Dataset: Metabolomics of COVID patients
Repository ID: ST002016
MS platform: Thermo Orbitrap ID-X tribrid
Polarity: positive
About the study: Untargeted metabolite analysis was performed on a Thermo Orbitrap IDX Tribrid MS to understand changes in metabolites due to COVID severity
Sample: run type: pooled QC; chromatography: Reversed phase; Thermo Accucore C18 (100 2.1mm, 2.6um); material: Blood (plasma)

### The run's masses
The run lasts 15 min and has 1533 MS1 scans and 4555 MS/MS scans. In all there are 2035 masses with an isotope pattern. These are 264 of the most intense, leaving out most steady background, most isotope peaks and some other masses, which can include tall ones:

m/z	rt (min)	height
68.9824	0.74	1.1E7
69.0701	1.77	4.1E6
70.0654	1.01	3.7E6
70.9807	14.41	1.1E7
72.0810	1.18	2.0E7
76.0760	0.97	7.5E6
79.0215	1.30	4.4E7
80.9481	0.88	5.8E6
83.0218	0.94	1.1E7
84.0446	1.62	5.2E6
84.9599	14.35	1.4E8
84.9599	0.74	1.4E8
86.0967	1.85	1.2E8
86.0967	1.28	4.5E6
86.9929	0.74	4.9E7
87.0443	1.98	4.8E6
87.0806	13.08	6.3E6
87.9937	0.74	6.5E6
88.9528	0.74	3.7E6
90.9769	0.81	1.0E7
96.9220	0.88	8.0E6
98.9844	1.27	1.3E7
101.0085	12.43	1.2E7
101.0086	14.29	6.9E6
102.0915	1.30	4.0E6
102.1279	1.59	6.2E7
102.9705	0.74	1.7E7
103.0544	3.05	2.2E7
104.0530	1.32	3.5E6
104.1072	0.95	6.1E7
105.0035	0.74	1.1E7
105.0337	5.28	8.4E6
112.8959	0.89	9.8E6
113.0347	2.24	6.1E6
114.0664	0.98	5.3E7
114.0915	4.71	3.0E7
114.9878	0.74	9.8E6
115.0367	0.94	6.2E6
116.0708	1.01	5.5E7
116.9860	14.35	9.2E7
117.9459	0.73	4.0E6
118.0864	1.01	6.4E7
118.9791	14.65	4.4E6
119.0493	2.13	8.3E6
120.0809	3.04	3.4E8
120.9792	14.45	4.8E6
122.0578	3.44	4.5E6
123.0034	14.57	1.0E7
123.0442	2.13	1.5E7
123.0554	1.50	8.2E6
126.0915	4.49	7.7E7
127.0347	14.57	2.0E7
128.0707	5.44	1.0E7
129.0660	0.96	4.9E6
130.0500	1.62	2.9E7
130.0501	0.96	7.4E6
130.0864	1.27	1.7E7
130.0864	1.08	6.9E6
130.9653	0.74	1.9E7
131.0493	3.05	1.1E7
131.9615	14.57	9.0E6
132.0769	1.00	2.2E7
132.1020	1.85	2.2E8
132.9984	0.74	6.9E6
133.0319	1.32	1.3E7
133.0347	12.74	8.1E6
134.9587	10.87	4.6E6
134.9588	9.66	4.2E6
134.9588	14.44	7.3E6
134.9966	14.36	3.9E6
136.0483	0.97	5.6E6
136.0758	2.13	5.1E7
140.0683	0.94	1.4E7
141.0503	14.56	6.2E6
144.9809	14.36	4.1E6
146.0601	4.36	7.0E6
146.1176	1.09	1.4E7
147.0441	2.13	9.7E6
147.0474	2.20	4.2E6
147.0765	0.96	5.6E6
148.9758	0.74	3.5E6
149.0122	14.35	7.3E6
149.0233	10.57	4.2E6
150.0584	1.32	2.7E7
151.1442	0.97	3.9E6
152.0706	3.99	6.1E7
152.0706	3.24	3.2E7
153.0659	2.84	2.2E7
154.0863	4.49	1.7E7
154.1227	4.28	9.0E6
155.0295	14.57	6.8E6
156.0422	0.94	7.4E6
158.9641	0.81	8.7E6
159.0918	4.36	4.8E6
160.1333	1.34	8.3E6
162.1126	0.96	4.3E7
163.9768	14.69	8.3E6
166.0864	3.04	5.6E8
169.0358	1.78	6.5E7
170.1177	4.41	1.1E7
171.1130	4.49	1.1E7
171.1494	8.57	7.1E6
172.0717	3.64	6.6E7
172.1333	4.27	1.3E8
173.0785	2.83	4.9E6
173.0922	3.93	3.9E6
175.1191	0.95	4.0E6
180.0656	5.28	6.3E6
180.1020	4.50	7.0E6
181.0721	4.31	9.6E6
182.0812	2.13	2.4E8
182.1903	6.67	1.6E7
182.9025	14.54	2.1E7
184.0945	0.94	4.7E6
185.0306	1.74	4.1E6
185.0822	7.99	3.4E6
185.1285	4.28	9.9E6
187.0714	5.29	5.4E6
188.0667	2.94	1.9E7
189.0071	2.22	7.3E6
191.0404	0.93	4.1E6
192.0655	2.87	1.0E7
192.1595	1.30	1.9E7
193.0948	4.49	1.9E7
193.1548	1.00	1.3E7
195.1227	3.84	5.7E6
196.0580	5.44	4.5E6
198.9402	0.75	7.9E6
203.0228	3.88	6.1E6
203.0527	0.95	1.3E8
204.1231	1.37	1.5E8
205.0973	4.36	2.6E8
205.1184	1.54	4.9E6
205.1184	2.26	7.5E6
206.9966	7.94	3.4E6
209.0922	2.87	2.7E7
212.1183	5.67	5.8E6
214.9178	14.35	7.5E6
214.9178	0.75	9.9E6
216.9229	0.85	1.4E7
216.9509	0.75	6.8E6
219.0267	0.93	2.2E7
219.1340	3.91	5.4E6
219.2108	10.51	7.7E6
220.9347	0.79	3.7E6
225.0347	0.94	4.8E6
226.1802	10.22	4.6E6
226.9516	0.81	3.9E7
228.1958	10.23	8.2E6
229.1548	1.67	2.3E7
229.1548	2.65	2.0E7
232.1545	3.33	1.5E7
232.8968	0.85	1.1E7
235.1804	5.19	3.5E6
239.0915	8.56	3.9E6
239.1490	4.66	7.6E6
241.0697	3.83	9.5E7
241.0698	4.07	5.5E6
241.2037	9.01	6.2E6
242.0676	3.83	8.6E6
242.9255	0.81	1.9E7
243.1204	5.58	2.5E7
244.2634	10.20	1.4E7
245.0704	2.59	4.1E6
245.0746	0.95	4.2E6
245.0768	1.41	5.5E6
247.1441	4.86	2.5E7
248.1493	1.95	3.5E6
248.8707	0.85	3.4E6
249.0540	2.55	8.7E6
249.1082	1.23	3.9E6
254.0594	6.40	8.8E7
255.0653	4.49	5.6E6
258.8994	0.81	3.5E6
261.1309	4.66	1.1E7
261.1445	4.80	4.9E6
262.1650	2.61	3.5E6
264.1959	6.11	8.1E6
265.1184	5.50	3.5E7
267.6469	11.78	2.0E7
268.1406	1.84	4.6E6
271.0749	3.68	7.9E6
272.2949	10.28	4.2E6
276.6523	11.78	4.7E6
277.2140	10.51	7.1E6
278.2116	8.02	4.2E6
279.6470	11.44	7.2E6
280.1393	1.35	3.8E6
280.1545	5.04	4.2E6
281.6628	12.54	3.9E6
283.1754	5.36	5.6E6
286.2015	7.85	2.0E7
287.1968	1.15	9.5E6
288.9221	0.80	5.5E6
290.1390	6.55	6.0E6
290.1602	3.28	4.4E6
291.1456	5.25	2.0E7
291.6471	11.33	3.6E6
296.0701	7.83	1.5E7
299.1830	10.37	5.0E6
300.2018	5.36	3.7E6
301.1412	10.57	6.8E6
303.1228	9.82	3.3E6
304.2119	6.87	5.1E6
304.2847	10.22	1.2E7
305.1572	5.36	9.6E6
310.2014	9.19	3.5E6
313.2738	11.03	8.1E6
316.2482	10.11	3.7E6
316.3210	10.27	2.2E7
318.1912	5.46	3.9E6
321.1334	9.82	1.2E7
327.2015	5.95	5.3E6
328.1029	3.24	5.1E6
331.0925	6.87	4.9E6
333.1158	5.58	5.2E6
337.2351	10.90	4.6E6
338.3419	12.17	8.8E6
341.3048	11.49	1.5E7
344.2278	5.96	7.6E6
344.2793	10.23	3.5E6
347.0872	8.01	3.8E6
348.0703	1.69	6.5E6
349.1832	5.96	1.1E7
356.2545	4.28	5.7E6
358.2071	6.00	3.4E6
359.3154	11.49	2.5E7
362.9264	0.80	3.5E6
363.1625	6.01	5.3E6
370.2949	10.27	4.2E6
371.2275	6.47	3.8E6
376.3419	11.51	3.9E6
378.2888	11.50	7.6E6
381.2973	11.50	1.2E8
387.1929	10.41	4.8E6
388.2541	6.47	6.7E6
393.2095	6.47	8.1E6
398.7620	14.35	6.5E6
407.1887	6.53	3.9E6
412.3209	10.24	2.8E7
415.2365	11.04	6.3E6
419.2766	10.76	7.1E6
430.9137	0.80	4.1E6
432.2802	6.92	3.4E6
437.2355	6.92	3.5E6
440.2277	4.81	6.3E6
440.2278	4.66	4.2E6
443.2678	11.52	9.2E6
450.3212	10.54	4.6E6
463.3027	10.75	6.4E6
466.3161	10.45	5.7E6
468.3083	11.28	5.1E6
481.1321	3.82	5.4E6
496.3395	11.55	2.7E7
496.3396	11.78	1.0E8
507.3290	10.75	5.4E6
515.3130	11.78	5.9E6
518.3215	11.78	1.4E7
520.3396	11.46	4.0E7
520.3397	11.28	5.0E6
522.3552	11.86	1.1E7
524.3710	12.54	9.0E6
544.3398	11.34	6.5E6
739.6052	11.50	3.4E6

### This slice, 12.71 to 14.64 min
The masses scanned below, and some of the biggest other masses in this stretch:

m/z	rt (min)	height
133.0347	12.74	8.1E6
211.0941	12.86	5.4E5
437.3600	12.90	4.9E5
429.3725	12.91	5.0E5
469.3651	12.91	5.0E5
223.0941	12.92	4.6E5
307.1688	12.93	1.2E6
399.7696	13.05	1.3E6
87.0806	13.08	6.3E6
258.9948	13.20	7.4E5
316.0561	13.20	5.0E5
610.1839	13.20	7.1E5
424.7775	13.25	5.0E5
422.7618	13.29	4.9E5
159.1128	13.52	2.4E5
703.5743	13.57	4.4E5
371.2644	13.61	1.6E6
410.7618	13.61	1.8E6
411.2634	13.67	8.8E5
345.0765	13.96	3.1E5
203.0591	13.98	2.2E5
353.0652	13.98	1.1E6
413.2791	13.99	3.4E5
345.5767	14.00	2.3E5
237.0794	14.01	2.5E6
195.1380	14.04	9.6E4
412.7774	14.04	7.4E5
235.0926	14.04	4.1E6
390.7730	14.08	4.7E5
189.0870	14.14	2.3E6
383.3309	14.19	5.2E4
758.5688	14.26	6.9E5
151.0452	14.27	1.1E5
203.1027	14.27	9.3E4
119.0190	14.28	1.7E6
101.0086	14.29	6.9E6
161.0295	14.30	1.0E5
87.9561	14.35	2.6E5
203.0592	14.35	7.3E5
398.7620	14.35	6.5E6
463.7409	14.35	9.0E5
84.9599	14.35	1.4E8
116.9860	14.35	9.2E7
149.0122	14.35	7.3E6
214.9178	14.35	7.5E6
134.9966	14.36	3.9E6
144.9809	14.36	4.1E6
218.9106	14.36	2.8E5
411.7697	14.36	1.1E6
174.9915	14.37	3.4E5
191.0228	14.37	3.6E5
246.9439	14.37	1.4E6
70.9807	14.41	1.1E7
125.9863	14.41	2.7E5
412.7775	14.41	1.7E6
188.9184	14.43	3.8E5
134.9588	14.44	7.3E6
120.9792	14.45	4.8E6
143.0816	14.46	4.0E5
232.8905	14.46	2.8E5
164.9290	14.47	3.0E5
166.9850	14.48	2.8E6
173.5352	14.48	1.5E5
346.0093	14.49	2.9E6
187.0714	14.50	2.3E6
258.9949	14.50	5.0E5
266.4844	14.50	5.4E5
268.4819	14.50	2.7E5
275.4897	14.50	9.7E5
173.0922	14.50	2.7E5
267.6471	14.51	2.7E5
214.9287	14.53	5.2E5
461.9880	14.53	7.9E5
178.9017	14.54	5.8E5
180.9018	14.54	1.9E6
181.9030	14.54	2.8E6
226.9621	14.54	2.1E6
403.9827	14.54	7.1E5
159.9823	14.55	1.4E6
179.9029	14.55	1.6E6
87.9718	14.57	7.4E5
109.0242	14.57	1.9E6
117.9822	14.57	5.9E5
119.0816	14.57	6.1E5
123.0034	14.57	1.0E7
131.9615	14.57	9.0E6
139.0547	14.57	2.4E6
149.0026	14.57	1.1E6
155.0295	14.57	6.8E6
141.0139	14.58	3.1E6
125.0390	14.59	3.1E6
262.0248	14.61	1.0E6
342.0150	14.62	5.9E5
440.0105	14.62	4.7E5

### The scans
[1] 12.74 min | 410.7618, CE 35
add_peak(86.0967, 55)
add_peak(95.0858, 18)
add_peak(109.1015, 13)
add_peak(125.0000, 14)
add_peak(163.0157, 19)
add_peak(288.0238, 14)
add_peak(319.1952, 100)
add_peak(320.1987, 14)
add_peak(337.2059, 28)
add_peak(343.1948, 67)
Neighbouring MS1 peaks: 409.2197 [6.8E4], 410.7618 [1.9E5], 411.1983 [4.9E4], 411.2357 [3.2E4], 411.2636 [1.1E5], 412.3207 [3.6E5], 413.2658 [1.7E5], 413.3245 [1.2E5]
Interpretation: By mass alone: 109.1015 C8H13+, 95.0858 C7H11+, 86.0967 C5H12N+.

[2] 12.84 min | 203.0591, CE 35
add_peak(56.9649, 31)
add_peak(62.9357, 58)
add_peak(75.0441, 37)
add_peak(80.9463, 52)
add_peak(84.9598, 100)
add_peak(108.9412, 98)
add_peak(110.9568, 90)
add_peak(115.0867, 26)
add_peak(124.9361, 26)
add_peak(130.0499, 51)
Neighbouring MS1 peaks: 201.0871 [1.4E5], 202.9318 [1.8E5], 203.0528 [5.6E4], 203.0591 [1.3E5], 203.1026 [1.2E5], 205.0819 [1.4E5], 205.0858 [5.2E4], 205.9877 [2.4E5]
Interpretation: By mass alone: 130.0499 C5H8NO3+, 115.0867 C5H11N2O+, 75.0441 C3H7O2+. The spectrum may be mixed.

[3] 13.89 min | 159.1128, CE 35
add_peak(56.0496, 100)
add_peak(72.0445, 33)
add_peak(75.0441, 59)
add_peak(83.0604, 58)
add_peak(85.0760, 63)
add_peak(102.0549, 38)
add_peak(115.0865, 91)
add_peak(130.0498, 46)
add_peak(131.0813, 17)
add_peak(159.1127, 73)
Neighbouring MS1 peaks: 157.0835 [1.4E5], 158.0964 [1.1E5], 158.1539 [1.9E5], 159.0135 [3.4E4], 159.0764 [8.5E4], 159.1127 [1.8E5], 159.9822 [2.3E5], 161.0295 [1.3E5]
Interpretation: Tentative composition C7H15N2O2+.
Peaks: 56.0496 = C3H6N+ (C4H9NO2 lost); 72.0445 = C3H6NO+ (C4H9NO lost); 75.0441 = C3H7O2+ (C4H8N2 lost); 83.0604 = C4H7N2+ (C3H8O2 lost); 85.0760 = C4H9N2+ (C3H6O2 lost); 102.0549 = C4H8NO2+ (C3H7N lost); 115.0865 = C5H11N2O+ (C2H4O lost); 131.0813 = C5H11N2O2+ (C2H4 lost); 159.1127 = C7H15N2O2+ (precursor)

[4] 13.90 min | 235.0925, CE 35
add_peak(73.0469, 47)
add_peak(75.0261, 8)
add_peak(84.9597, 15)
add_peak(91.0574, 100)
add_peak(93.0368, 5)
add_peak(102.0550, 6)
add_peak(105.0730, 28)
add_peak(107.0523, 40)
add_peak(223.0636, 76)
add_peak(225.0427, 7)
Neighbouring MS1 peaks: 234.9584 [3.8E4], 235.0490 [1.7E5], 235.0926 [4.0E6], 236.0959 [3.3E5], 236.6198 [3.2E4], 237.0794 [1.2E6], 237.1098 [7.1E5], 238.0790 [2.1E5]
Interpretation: Likely metal adduct ion.

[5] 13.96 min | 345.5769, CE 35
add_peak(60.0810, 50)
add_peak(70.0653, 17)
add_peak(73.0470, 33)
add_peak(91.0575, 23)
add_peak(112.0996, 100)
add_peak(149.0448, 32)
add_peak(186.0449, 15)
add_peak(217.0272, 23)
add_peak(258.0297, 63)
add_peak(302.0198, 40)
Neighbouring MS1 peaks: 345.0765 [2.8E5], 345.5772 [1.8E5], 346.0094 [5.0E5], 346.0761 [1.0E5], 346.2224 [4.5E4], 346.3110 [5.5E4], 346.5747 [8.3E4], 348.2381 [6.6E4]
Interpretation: By mass alone: 70.0653 C4H8N+, 60.0810 C3H10N+. The spectrum may be mixed.

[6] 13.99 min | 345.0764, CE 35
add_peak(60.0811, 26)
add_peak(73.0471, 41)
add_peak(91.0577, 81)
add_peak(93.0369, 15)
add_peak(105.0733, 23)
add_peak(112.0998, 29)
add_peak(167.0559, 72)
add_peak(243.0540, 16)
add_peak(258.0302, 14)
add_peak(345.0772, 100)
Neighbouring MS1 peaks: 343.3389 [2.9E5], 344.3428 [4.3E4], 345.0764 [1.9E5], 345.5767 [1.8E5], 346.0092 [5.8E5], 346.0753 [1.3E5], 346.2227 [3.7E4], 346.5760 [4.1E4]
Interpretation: By mass alone: 60.0811 C3H10N+. The spectrum may be mixed.

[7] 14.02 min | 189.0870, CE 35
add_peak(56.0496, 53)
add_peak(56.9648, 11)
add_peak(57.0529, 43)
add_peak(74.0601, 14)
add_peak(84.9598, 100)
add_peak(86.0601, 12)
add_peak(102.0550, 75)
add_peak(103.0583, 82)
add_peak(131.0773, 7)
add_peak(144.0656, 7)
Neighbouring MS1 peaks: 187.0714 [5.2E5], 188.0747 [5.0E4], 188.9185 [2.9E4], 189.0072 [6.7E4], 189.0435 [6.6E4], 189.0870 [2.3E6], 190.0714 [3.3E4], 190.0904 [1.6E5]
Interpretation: Tentative composition C7H13N2O4+. Some main peaks are unassigned, so the spectrum may be mixed.

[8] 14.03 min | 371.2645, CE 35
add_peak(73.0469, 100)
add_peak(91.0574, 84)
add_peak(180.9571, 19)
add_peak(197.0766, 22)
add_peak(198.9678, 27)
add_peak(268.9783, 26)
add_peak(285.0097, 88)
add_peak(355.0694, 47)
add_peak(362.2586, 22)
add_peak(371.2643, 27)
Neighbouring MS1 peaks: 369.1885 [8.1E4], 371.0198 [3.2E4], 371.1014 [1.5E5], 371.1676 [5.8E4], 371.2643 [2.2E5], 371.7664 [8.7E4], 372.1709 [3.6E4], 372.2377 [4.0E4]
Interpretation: Unassigned. The spectrum may be mixed.

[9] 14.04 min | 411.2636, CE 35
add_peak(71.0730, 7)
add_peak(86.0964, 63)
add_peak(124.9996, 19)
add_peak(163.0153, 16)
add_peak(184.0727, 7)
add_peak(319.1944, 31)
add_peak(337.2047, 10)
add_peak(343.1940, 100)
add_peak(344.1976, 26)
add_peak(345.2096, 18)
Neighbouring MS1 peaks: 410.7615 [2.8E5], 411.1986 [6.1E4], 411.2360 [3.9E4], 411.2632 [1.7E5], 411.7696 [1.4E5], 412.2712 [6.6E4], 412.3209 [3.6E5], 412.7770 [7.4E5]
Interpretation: By mass alone: 86.0964 C5H12N+. The spectrum may be mixed.

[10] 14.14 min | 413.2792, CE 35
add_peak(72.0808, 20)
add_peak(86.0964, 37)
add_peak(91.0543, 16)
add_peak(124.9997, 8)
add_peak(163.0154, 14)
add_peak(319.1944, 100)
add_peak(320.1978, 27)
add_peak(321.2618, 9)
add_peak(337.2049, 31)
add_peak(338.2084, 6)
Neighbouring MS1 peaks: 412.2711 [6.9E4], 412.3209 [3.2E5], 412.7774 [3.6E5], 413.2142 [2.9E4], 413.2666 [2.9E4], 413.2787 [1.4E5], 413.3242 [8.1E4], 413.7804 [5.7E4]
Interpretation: By mass alone: 91.0543 C7H7+, 86.0964 C5H12N+, 72.0808 C4H10N+. The spectrum may be mixed.

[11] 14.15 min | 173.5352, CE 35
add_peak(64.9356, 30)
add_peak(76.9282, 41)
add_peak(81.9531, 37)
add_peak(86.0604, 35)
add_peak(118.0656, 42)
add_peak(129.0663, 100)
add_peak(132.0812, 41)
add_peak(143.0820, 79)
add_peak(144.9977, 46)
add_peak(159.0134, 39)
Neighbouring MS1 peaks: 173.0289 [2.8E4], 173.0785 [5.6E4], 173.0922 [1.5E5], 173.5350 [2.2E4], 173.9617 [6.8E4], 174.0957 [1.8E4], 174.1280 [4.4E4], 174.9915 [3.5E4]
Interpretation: No confident match or formula. The spectrum may be mixed.

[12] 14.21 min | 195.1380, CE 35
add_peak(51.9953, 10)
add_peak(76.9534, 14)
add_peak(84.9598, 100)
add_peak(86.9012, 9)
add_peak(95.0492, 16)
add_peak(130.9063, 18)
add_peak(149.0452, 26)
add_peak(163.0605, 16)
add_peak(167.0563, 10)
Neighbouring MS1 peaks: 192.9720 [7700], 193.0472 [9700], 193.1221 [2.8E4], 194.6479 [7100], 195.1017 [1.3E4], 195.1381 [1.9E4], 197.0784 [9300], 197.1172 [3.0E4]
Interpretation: Tentative composition C12H19O2+. Some main peaks are unassigned, so the spectrum may be mixed. The spectrum may be mixed.

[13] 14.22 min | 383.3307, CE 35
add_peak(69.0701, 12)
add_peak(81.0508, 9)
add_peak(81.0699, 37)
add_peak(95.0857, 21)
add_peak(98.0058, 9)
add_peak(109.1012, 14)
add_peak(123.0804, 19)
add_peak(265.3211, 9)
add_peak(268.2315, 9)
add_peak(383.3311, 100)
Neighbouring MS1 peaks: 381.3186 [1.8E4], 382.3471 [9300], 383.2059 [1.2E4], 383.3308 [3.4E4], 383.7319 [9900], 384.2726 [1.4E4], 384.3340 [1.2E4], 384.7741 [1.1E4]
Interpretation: Tentative composition C27H43O+.
Chance of each structure for C27H42O [M+H]+: 3,5-cholestadien-7-one, CC(C)CCCC(C)C1CCC2C3C(=O)C=C4C=CCCC4(C)C3CCC12C: 38%; CC(C)CCCC(C)C1CCC2C3C(C=O)=C4C=CCCC4(C)C3CCC12C: 6%; COC1CC2C3CCC(C(C)C=CC4CC4)C3(C)CCC2C2(C)CCC3CC312: 4%; something else: 52%
Peaks: 69.0701 = C5H9+; 81.0699 = C6H9+; 95.0857 = C7H11+; 109.1012 = C8H13+; 123.0804 = C8H11O+; 383.3311 = C27H43O+ (precursor)

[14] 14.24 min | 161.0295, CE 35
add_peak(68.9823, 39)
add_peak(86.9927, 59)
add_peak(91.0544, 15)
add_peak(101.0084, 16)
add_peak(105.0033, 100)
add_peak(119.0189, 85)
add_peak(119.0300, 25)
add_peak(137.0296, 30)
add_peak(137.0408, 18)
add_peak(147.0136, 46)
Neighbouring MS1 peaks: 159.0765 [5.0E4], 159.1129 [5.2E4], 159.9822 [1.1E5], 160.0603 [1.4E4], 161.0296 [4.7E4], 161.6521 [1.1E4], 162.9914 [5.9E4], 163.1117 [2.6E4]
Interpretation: Precursor loses C2H2O to 119.0189, C2H4O2 to 101.0084.

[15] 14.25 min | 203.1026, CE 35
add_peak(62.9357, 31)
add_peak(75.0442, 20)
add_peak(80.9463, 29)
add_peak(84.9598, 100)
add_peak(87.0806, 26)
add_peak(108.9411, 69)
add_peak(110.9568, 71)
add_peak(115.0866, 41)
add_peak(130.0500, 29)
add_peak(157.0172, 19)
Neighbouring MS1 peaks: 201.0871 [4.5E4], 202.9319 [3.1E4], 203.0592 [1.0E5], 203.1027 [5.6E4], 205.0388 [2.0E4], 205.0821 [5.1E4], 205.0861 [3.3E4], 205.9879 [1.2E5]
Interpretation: By mass alone: 130.0500 C5H8NO3+, 115.0866 C5H11N2O+, 87.0806 C5H11O+, 75.0442 C3H7O2+. The spectrum may be mixed.

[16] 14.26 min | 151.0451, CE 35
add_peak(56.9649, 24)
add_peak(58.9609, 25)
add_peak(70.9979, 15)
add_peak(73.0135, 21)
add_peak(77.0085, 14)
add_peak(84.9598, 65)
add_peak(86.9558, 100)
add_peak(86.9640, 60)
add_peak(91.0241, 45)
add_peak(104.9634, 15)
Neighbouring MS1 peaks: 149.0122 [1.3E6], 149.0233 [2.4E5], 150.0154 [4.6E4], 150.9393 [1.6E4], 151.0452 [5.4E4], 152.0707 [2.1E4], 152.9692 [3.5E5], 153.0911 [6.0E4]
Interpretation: Precursor loses C2H4O2 to 91.0241.

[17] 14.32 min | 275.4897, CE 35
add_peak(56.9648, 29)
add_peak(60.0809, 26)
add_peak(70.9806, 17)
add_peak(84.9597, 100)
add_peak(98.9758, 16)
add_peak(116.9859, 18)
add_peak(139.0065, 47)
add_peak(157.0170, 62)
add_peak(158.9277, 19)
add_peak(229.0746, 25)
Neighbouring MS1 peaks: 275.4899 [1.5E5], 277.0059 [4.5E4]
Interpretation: By mass alone: 60.0809 C3H10N+.

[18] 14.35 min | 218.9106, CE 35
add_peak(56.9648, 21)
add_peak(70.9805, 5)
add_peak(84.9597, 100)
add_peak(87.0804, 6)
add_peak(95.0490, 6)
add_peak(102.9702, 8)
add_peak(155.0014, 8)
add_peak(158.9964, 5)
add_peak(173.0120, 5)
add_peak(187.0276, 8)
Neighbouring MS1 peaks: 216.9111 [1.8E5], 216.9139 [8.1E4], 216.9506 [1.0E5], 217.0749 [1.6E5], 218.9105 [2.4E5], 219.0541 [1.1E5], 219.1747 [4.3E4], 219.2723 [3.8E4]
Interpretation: Unknown.

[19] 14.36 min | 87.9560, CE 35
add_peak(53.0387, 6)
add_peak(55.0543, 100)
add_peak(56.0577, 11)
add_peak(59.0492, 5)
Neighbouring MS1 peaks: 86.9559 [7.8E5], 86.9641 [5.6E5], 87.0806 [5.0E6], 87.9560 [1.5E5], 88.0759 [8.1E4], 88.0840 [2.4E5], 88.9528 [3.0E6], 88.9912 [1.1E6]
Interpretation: Unassigned. The spectrum may be mixed.

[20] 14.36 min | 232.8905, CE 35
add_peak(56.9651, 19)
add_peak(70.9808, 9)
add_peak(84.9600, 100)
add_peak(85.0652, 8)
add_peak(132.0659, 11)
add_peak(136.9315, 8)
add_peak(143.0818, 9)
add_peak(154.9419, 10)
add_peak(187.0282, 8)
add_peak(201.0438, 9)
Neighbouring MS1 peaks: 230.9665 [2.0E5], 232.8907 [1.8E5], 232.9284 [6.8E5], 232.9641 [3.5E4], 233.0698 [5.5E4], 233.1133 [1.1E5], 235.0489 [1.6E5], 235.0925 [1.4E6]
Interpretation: No confident match or formula. The spectrum may be mixed.

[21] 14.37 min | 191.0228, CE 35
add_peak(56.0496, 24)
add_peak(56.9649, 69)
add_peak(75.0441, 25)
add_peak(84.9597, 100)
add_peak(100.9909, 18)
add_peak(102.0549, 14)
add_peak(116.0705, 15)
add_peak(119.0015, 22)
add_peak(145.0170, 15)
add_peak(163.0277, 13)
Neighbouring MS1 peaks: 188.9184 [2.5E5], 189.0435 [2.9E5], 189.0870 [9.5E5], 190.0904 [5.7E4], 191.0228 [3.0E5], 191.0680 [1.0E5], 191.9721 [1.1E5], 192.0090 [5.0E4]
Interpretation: Precursor loses CO to 163.0277, CH2O2 to 145.0170. By mass alone: 102.0549 C4H8NO2+, 75.0441 C3H7O2+, 56.0496 C3H6N+.

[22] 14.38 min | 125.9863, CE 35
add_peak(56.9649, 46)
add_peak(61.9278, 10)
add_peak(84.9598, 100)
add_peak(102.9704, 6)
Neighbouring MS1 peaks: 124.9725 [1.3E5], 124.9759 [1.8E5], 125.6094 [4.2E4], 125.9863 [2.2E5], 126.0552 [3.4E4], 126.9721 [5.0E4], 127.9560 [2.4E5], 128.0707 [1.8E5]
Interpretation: Probably not a sample metabolite as such: calcium adduct ion, CaC3H4NO2+.

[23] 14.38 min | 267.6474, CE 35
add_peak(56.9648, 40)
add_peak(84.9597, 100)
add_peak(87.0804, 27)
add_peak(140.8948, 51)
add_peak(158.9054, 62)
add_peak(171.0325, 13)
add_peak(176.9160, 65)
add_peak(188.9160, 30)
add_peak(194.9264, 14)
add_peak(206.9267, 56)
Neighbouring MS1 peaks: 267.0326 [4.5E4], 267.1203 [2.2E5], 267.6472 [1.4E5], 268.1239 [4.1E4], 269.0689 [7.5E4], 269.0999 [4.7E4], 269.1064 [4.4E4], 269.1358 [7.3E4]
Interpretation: No annotation. The spectrum may be mixed.

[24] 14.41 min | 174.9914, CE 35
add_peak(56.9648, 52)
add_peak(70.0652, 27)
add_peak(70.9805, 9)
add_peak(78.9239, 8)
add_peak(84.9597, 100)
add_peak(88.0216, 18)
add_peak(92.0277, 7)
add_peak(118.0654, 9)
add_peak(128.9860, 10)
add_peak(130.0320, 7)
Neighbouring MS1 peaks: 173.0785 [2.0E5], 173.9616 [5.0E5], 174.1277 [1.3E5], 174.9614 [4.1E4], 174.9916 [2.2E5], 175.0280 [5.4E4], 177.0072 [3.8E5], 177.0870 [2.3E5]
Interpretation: Likely inorganic or metal-containing ion.

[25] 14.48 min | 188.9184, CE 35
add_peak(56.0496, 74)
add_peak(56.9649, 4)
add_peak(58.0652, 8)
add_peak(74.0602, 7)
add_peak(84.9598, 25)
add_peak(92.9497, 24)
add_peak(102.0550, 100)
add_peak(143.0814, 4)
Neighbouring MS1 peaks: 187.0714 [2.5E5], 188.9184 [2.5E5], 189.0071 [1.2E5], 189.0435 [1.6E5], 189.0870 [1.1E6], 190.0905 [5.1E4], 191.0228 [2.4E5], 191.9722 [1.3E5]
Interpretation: No confident match or formula. The spectrum may be mixed.

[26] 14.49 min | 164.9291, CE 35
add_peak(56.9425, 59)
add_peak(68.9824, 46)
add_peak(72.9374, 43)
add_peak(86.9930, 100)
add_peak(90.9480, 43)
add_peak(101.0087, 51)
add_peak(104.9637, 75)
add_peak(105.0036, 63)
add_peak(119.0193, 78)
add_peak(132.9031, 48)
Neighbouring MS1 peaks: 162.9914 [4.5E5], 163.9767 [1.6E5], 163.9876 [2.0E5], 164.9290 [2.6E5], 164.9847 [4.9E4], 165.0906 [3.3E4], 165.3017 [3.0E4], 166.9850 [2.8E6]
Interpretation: Precursor loses CH4O to 132.9031.

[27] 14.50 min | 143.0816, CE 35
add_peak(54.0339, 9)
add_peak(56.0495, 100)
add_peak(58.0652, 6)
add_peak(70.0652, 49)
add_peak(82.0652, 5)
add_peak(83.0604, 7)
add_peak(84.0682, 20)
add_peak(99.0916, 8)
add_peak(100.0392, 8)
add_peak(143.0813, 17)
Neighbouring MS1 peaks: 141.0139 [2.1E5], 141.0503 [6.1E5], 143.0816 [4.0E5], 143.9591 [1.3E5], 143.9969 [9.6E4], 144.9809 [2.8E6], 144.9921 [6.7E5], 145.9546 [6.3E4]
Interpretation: [M+H]+ of C6H10N2O2; a weak lead is 1,5,6,7,8,8a-hexahydro-[1,3]oxazolo[3,4-a]pyrazin-3-one, O=C1OCC2CNCCN12 or something close to it.
Chance of each structure for C6H10N2O2 [M+H]+: 1,5,6,7,8,8a-hexahydro-[1,3]oxazolo[3,4-a]pyrazin-3-one, O=C1OCC2CNCCN12: 38%; something else: 62%
Peaks: 54.0339 = C3H4N+ (C3H7NO2 lost); 56.0495 = C3H6N+ (C3H5NO2 lost); 58.0652 = C3H8N+ (C3H3NO2 lost); 70.0652 = C4H8N+ (C2H3NO2 lost); 82.0652 = C5H8N+ (CH3NO2 lost); 83.0604 = C4H7N2+ (C2H4O2 lost); 99.0916 = C5H11N2+ (CO2 lost); 100.0392 = C4H6NO2+ (C2H5N lost); 143.0813 = C6H11N2O2+ (precursor)

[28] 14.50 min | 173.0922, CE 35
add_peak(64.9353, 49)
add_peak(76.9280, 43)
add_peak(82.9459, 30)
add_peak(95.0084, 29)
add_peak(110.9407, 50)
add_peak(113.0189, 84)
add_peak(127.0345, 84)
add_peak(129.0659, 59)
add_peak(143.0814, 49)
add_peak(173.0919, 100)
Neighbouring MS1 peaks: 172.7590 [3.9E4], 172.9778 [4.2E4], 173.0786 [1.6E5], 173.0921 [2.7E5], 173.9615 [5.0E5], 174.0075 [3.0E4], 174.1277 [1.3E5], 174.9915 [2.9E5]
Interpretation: Tentative composition C7H13N2O3+. This ion alone may not settle the call. Some main peaks are unassigned, so the spectrum may be mixed.

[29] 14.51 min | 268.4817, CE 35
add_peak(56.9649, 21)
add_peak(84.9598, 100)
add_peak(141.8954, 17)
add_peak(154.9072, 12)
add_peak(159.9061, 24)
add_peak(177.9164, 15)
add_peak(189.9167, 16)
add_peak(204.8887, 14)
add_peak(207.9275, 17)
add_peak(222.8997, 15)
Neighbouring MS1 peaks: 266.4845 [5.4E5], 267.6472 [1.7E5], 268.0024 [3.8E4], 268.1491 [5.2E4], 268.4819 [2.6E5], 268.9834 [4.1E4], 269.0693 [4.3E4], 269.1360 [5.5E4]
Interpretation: Unassigned.

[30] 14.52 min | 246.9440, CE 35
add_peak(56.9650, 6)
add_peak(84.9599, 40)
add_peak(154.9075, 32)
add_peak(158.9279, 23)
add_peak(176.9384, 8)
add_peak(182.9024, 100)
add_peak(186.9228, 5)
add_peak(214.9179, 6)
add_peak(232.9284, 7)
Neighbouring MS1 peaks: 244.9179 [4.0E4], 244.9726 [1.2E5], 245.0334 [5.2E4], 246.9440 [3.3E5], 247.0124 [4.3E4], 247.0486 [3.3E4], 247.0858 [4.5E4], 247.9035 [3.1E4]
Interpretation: Likely inorganic or metal-containing ion.

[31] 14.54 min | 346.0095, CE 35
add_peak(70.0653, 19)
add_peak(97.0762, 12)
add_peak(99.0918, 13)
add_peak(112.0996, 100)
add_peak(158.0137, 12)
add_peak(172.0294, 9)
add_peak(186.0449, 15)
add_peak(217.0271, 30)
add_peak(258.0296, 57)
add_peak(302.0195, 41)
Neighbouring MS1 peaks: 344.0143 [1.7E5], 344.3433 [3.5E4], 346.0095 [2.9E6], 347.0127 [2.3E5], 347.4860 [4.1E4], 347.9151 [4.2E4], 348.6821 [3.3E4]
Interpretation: Probably not a sample metabolite as such: iron adduct ion, FeC10H14N2O8+. This scan alone may not settle the call.

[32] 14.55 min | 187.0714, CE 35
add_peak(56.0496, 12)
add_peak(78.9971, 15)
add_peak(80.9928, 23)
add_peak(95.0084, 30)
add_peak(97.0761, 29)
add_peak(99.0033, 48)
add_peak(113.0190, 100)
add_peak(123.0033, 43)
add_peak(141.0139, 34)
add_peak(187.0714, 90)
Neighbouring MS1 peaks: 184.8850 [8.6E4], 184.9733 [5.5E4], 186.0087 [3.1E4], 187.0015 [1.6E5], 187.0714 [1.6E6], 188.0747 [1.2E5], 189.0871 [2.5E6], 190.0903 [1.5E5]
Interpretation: Ion formula C7H11N2O4+; adduct and structure open. This scan alone may not settle the call. Some main peaks are unassigned, so the spectrum may be mixed.

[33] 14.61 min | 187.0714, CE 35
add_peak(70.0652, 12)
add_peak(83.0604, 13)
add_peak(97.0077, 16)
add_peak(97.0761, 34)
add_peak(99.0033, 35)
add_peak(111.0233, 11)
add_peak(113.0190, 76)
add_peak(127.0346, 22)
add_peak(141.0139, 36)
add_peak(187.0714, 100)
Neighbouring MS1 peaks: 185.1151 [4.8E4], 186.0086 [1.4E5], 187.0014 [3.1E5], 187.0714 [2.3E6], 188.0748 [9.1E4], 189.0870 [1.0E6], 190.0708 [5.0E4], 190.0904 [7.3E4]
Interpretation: Ion formula C7H11N2O4+; adduct and structure open. This scan alone may not settle the call. Some main peaks are unassigned, so the spectrum may be mixed.

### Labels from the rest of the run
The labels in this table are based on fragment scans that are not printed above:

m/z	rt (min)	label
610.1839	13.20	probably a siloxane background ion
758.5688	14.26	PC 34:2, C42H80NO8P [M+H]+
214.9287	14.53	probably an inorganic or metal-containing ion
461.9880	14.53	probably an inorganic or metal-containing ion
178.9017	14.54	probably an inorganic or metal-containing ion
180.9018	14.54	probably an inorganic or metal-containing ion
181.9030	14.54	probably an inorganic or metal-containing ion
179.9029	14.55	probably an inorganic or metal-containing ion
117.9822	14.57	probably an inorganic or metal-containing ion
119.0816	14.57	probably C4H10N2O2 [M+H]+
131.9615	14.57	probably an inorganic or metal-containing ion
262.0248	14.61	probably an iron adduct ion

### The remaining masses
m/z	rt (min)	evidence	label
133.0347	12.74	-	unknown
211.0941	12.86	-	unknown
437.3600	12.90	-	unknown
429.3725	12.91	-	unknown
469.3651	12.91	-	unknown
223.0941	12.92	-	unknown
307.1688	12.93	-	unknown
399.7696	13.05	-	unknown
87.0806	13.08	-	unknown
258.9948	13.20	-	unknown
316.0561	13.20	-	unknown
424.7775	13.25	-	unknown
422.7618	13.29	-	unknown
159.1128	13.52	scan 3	tentatively C7H15N2O2+
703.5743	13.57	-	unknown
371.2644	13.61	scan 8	unknown
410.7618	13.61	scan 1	unknown
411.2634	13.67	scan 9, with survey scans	probably an isotope peak of 410.7618
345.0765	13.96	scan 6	unknown
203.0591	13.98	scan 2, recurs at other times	unknown (perhaps background, or a peak's tail)
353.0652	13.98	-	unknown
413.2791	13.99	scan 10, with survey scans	probably an isotope peak of 412.7774
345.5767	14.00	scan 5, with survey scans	probably an isotope peak of 345.0765
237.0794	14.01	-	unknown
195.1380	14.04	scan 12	tentatively C12H19O2+ (the spectrum may be mixed)
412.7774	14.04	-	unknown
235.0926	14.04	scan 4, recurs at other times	probably a metal adduct ion (perhaps background, or a peak's tail)
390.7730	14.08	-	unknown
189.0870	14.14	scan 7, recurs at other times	tentatively C7H13N2O4+ (the spectrum may be mixed) (perhaps background, or a peak's tail)
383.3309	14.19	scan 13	tentatively C27H43O+
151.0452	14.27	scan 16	unknown
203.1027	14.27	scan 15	unknown
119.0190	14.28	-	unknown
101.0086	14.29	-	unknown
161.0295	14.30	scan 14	unknown
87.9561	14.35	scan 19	unknown
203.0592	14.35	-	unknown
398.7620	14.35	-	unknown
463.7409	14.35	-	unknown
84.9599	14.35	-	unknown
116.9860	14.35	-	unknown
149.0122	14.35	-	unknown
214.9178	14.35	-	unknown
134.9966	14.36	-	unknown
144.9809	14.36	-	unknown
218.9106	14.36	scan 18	unknown
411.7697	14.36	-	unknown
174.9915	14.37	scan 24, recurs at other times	probably an inorganic or metal-containing ion (perhaps background, or a peak's tail)
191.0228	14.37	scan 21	unknown
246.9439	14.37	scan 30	probably an inorganic or metal-containing ion
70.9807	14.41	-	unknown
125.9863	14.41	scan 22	probably a calcium adduct ion
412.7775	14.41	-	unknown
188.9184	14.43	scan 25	unknown
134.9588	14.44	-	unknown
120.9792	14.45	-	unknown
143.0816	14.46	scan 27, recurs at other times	tentatively 1,5,6,7,8,8a-hexahydro-[1,3]oxazolo[3,4-a]pyrazin-3-one or an isomer, C6H10N2O2 [M+H]+ (perhaps background, or a peak's tail)
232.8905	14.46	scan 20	unknown
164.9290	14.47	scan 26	unknown
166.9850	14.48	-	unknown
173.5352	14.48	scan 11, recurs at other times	unknown (perhaps background, or a peak's tail)
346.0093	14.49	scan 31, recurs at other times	probably an iron adduct ion (perhaps background, or a peak's tail)
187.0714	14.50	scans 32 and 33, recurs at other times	probably C7H11N2O4+ (the spectrum may be mixed) (perhaps background, or a peak's tail)
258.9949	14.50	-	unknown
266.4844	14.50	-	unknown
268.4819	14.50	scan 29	unknown
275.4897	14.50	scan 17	unknown
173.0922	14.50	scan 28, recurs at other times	tentatively C7H13N2O3+ (the spectrum may be mixed) (perhaps background, or a peak's tail)
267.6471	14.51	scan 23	unknown
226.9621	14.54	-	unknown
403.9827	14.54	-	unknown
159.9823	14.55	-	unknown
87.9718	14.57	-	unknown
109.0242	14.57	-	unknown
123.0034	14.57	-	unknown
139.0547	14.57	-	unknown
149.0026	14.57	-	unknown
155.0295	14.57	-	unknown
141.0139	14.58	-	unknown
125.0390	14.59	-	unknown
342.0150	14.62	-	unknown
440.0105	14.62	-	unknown